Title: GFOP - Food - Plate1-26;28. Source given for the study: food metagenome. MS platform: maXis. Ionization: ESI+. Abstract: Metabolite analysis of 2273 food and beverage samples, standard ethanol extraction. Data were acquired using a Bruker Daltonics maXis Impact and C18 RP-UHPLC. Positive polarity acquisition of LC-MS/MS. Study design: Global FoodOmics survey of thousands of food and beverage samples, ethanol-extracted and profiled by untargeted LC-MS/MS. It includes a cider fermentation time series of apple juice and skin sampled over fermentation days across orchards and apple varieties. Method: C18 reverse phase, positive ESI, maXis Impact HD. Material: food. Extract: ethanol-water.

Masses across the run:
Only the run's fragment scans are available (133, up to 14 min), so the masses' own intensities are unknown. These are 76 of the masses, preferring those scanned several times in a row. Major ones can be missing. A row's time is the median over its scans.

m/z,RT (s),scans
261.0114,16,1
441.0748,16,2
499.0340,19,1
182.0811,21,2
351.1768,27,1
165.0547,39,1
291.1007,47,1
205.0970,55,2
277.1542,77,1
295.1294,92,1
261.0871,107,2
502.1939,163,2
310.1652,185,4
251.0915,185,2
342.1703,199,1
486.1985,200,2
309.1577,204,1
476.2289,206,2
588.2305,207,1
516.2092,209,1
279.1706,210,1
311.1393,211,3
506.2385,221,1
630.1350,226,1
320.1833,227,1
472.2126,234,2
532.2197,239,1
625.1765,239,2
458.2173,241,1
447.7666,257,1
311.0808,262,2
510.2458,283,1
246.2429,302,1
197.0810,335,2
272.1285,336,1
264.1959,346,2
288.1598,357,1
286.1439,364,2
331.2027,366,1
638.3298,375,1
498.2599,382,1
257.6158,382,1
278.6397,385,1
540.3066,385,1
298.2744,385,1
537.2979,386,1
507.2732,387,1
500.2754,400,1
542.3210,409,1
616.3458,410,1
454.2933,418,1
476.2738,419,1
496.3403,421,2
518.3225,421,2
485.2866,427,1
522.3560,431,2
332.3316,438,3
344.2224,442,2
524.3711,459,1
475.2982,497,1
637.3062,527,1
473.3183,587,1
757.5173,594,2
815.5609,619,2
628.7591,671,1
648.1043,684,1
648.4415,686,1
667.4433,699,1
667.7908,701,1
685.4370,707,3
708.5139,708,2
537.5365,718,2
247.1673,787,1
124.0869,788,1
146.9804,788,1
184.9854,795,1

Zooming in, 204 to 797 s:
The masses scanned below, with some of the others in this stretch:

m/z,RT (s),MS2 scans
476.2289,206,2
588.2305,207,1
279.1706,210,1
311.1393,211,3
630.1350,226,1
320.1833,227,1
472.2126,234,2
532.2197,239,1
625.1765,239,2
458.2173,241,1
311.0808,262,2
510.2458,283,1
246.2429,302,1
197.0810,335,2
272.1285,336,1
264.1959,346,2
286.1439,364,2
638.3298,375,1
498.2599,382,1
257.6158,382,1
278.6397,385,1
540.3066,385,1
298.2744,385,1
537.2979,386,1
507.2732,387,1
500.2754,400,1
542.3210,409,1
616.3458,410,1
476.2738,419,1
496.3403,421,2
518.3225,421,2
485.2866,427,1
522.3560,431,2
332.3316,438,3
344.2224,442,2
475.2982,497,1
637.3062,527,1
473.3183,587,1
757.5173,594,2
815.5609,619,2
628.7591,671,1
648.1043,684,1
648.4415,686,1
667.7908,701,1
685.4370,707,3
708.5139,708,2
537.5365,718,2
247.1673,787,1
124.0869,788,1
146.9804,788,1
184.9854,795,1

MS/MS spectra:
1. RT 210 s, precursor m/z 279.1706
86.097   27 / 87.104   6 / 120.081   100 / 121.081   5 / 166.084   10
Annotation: Tentatively H-Phe-Leu-OH, CC(C)CC(NC(=O)C(N)Cc1ccccc1)C(=O)O or a related isomer (C15H22N2O3, [M+H]+). (p = 0.55). Likely class: Carboxylic acids and derivatives.
Peaks:
  120.081 = C8H10N+
  86.097 = C5H12N+

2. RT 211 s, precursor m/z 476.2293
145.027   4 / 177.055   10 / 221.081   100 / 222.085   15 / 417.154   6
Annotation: Tentative composition C25H34NO8+. (p = 0.62).
Peaks:
  417.154 = C22H25O8+
  221.081 = C12H13O4+
  177.055 = C10H9O3+

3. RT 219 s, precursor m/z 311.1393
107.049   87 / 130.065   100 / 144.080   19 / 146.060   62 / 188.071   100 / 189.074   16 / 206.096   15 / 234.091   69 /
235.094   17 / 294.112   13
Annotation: Tentatively O=C(O)C(Cc1c[nH]c2ccccc12)NCc1ccc(O)cc1 or a related isomer (C18H18N2O3, [M+H]+). (p = 0.51).
Possible structures for C18H18N2O3 [M+H]+ (probability):
  28% O=C(O)C(Cc1c[nH]c2ccccc12)NCc1ccc(O)cc1
  4% O=C(O)C(Cc1c[nH]c2ccccc12)NCc1ccccc1O
  68% other
Peaks:
  294.112 = C18H16NO3+
  234.091 = C16H12NO+
  206.096 = C15H12N+
  188.071 = C11H10NO2+
  146.060 = C9H8NO+
  144.080 = C10H10N+
  130.065 = C9H8N+
  107.049 = C7H7O+

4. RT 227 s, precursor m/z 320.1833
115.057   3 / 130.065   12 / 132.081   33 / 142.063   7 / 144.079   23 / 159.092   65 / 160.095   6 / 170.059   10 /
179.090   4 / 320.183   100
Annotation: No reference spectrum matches. No confident formula. By mass alone: 159.092 C10H11N2+.

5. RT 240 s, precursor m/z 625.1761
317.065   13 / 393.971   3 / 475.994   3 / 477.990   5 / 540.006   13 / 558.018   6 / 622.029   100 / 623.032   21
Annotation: Composition C28H33O16+; not identified further. Much of the strong signal is not assigned to this ion.

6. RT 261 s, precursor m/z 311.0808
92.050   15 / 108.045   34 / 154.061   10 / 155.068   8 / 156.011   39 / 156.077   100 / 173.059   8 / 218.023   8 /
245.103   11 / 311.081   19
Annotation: [M+H]+ of C12H14N4O4S, probably Sulfadimethoxine, COc1cc(NS(=O)(=O)c2ccc(N)cc2)nc(OC)n1. (p = 0.79). Likely class: Benzene and substituted derivatives.
Possible structures for C12H14N4O4S [M+H]+ (probability):
  79% Sulfadimethoxine, COc1cc(NS(=O)(=O)c2ccc(N)cc2)nc(OC)n1
  9% sulphamoprine, COc1cc(OC)nc(NS(=O)(=O)c2ccc(N)cc2)n1
  5% Sulfadoxine, COc1ncnc(NS(=O)(=O)c2ccc(N)cc2)c1OC
  7% other
Peaks:
  311.081 = precursor
  245.103 = C12H13N4O2+
  218.023 = C6H8N3O4S+ (*S(=O)(=O)Nc1cc(OC)nc(OC)n1)
  156.077 = C6H10N3O2+ (*Nc1cc(OC)nc(OC)n1)
  156.011 = C6H6NO2S+ (*S(=O)(=O)c1ccc(N)cc1)
  154.061 = C6H8N3O2+ (*Nc1cc(OC)nc(OC)n1)
  108.045 = C6H6NO+
  92.050 = C6H6N+ (*c1ccc(N)cc1)

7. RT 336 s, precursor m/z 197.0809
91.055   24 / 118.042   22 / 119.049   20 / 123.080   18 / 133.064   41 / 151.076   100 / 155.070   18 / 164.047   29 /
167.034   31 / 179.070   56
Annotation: Level 3: C10H12O4 | [M+H]+ | Xanthoxylin or isomer | COc1cc(O)c(C(C)=O)c(OC)c1. (Organic oxygen compounds / Organooxygen compounds).
Peaks:
  179.070 = C10H11O3+
  167.034 = C8H7O4+
  164.047 = C9H8O3+•
  155.070 = C8H11O3+
  151.076 = C9H11O2+
  133.064 = C9H9O+
  123.080 = C8H11O+
  119.049 = C8H7O+
  118.042 = C8H6O+•
  91.055 = C7H7+

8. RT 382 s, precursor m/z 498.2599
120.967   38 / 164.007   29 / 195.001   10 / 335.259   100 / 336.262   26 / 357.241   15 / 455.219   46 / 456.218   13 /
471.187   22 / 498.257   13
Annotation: A weak lead: LPE 18:3, C23H42NO7P, [M+Na]+. (p = 0.66).
Peaks:
  498.257 = precursor
  455.219 = C21H37NaO7P+
  335.259 = C21H35O3+

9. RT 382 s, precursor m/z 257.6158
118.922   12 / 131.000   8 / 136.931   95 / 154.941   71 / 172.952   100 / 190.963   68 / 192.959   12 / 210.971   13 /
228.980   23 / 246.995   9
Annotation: Likely inorganic or metal-containing ion. (p = 0.80)

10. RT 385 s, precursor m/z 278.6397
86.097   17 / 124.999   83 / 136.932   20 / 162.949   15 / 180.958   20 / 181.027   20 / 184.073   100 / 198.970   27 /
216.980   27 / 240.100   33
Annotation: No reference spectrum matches. No confident formula.

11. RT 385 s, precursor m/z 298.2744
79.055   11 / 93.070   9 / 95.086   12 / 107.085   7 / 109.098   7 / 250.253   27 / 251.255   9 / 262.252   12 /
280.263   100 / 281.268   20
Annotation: A weak lead: SPB 18:2;O2, C18H35NO2, [M+H]+. (p = 0.59).
Peaks:
  280.263 = C18H34NO+
  262.252 = C18H32N+
  250.253 = C17H32N+
  107.085 = C8H11+
  95.086 = C7H11+
  93.070 = C7H9+
  79.055 = C6H7+

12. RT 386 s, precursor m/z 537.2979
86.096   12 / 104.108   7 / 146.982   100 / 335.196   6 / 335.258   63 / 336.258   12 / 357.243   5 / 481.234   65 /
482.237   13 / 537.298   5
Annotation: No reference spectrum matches. No confident formula. Neutral losses: C4H8 to 481.234. By mass alone: 104.108 C5H14NO+, 86.096 C5H12N+.

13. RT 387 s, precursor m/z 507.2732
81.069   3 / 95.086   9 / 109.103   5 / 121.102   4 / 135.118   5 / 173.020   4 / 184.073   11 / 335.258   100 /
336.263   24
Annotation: A weak lead: LPG 18:3, C24H43O9P, [M+H]+. This ion alone may not settle the call. (p = 0.60).
Peaks:
  335.258 = C21H35O3+
  135.118 = C10H15+
  95.086 = C7H11+

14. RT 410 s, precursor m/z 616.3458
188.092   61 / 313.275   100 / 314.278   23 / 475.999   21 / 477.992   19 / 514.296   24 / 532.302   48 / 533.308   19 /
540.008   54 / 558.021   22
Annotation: Ion C27H55NO12P+, likely [M+H]+ of C27H54NO12P; structure open. (p = 0.84). Likely class: Glycerophospholipids. A better scan would help confirm this.
Possible structures for C27H54NO12P [M+H]+ (probability):
  18% CCCCCCCCCCCCCCCC(=O)OCC(O)COP(=O)(O)OCCNCC1(O)OCC(O)C(O)C1O
  8% CCCCCCCCCCCCCCCC(=O)OC(CO)COP(=O)(O)OCCNCC1(O)OCC(O)C(O)C1O
  74% other
Peaks:
  532.302 = C26H47NO8P+
  514.296 = C26H45NO7P+
  313.275 = C19H37O3+
  188.092 = C8H14NO4+

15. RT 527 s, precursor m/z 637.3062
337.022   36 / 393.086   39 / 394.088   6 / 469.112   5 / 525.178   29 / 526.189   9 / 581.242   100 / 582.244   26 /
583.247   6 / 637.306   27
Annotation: Tentative composition C33H51O8P2+. (p = 0.58).
Possible structures for C33H50O8P2 [M+H]+ (probability):
  47% CC(C)(C)c1ccc(OP2(=O)OCC3(CO2)COP(=O)(Oc2ccc(C(C)(C)C)cc2C(C)(C)C)OC3)c(C(C)(C)C)c1
  53% other
Peaks:
  637.306 = precursor
  581.242 = C29H43O8P2+
  393.086 = C15H23O8P2+

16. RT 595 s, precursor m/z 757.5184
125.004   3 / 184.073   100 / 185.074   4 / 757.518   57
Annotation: Tentative composition C41H75NO9P+. What was isolated is the M+1 isotope of that ion. (p = 0.73)

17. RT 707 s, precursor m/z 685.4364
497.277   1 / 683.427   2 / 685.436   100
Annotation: Composition C42H63NaO4P+; not identified further. This ion alone may not settle the call.

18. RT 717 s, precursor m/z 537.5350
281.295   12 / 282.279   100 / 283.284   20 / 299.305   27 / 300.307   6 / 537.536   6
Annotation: Tentatively N-[2-(hexadecanoylamino)ethyl]hexadecanamide, CCCCCCCCCCCCCCCC(=O)NCCNC(=O)CCCCCCCCCCCCCCC or a related isomer (C34H68N2O2, [M+H]+). (p = 0.68). Likely class: Fatty Acyls.
Peaks:
  537.536 = precursor
  299.305 = C18H39N2O+
  282.279 = C18H36NO+
  281.295 = C18H37N2+

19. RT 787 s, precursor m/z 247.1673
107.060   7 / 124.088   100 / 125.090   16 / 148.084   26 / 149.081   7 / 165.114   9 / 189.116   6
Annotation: Tentative composition C12H19N6+. (p = 0.74).
Peaks:
  165.114 = C8H13N4+
  124.088 = C6H10N3+
  107.060 = C6H7N2+

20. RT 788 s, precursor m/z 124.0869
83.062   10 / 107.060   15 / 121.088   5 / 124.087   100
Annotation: Composition C6H10N3+; not identified further.

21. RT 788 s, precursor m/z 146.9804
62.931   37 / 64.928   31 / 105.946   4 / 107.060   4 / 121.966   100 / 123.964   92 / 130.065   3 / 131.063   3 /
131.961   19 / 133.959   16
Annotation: Likely inorganic or metal-containing ion. (p = 0.80)

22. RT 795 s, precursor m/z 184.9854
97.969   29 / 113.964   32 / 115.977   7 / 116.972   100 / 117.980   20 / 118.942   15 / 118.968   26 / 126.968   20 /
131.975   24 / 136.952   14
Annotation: Likely inorganic or metal-containing ion. (p = 0.80)

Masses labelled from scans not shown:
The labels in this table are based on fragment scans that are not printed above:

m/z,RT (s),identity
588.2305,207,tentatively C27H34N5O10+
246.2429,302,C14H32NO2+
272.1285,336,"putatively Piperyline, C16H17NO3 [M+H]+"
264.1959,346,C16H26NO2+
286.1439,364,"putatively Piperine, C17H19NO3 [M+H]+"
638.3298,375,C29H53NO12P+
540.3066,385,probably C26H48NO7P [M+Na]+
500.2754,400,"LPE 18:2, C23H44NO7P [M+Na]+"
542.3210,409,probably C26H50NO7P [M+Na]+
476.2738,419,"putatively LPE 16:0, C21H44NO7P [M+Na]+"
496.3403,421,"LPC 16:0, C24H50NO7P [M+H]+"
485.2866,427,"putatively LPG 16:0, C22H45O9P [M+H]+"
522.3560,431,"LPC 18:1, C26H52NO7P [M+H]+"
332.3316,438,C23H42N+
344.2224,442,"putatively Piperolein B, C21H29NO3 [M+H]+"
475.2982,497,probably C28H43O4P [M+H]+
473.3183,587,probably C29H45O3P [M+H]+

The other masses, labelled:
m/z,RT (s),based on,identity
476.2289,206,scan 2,tentatively C25H34NO8+
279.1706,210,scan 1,"tentatively H-Phe-Leu-OH or an isomer, C15H22N2O3 [M+H]+"
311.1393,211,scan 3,"tentatively O=C(O)C(Cc1c[nH]c2ccccc12)NCc1ccc(O)cc1 or an isomer, C18H18N2O3 [M+H]+"
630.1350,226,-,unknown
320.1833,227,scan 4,unknown
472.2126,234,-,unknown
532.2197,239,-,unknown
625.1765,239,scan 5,probably C28H33O16+ (the spectrum may be mixed)
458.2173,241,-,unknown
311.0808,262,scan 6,"likely Sulfadimethoxine, C12H14N4O4S [M+H]+, often an added standard"
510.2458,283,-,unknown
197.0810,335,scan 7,"tentatively Xanthoxylin or an isomer, C10H12O4 [M+H]+"
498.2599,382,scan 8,"tentatively LPE 18:3, C23H42NO7P [M+Na]+"
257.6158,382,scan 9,probably an inorganic or metal-containing ion
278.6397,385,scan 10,unknown
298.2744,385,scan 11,"tentatively SPB 18:2;O2, C18H35NO2 [M+H]+"
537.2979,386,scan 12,unknown
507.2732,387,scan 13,"tentatively LPG 18:3, C24H43O9P [M+H]+"
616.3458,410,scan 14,probably C27H54NO12P [M+H]+
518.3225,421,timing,probably [M+Na]+ of the molecule that gives 496.3403 (LPC 16:0)
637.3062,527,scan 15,tentatively C33H51O8P2+
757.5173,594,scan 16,perhaps an isotope peak of C41H75NO9P+
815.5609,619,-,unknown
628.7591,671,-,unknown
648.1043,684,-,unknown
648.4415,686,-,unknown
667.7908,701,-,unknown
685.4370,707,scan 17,probably C42H63NaO4P+
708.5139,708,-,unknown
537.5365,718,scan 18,"tentatively N-[2-(hexadecanoylamino)ethyl]hexadecanamide or an isomer, C34H68N2O2 [M+H]+, usually a lab contaminant"
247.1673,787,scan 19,tentatively C12H19N6+
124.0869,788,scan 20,probably C6H10N3+
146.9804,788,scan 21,probably an inorganic or metal-containing ion
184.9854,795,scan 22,probably an inorganic or metal-containing ion

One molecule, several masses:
- At 421 s, 2 masses probably come from one molecule, LPC 16:0 (C24H50NO7P): 496.3403 [M+H]+ and 518.3225 [M+Na]+.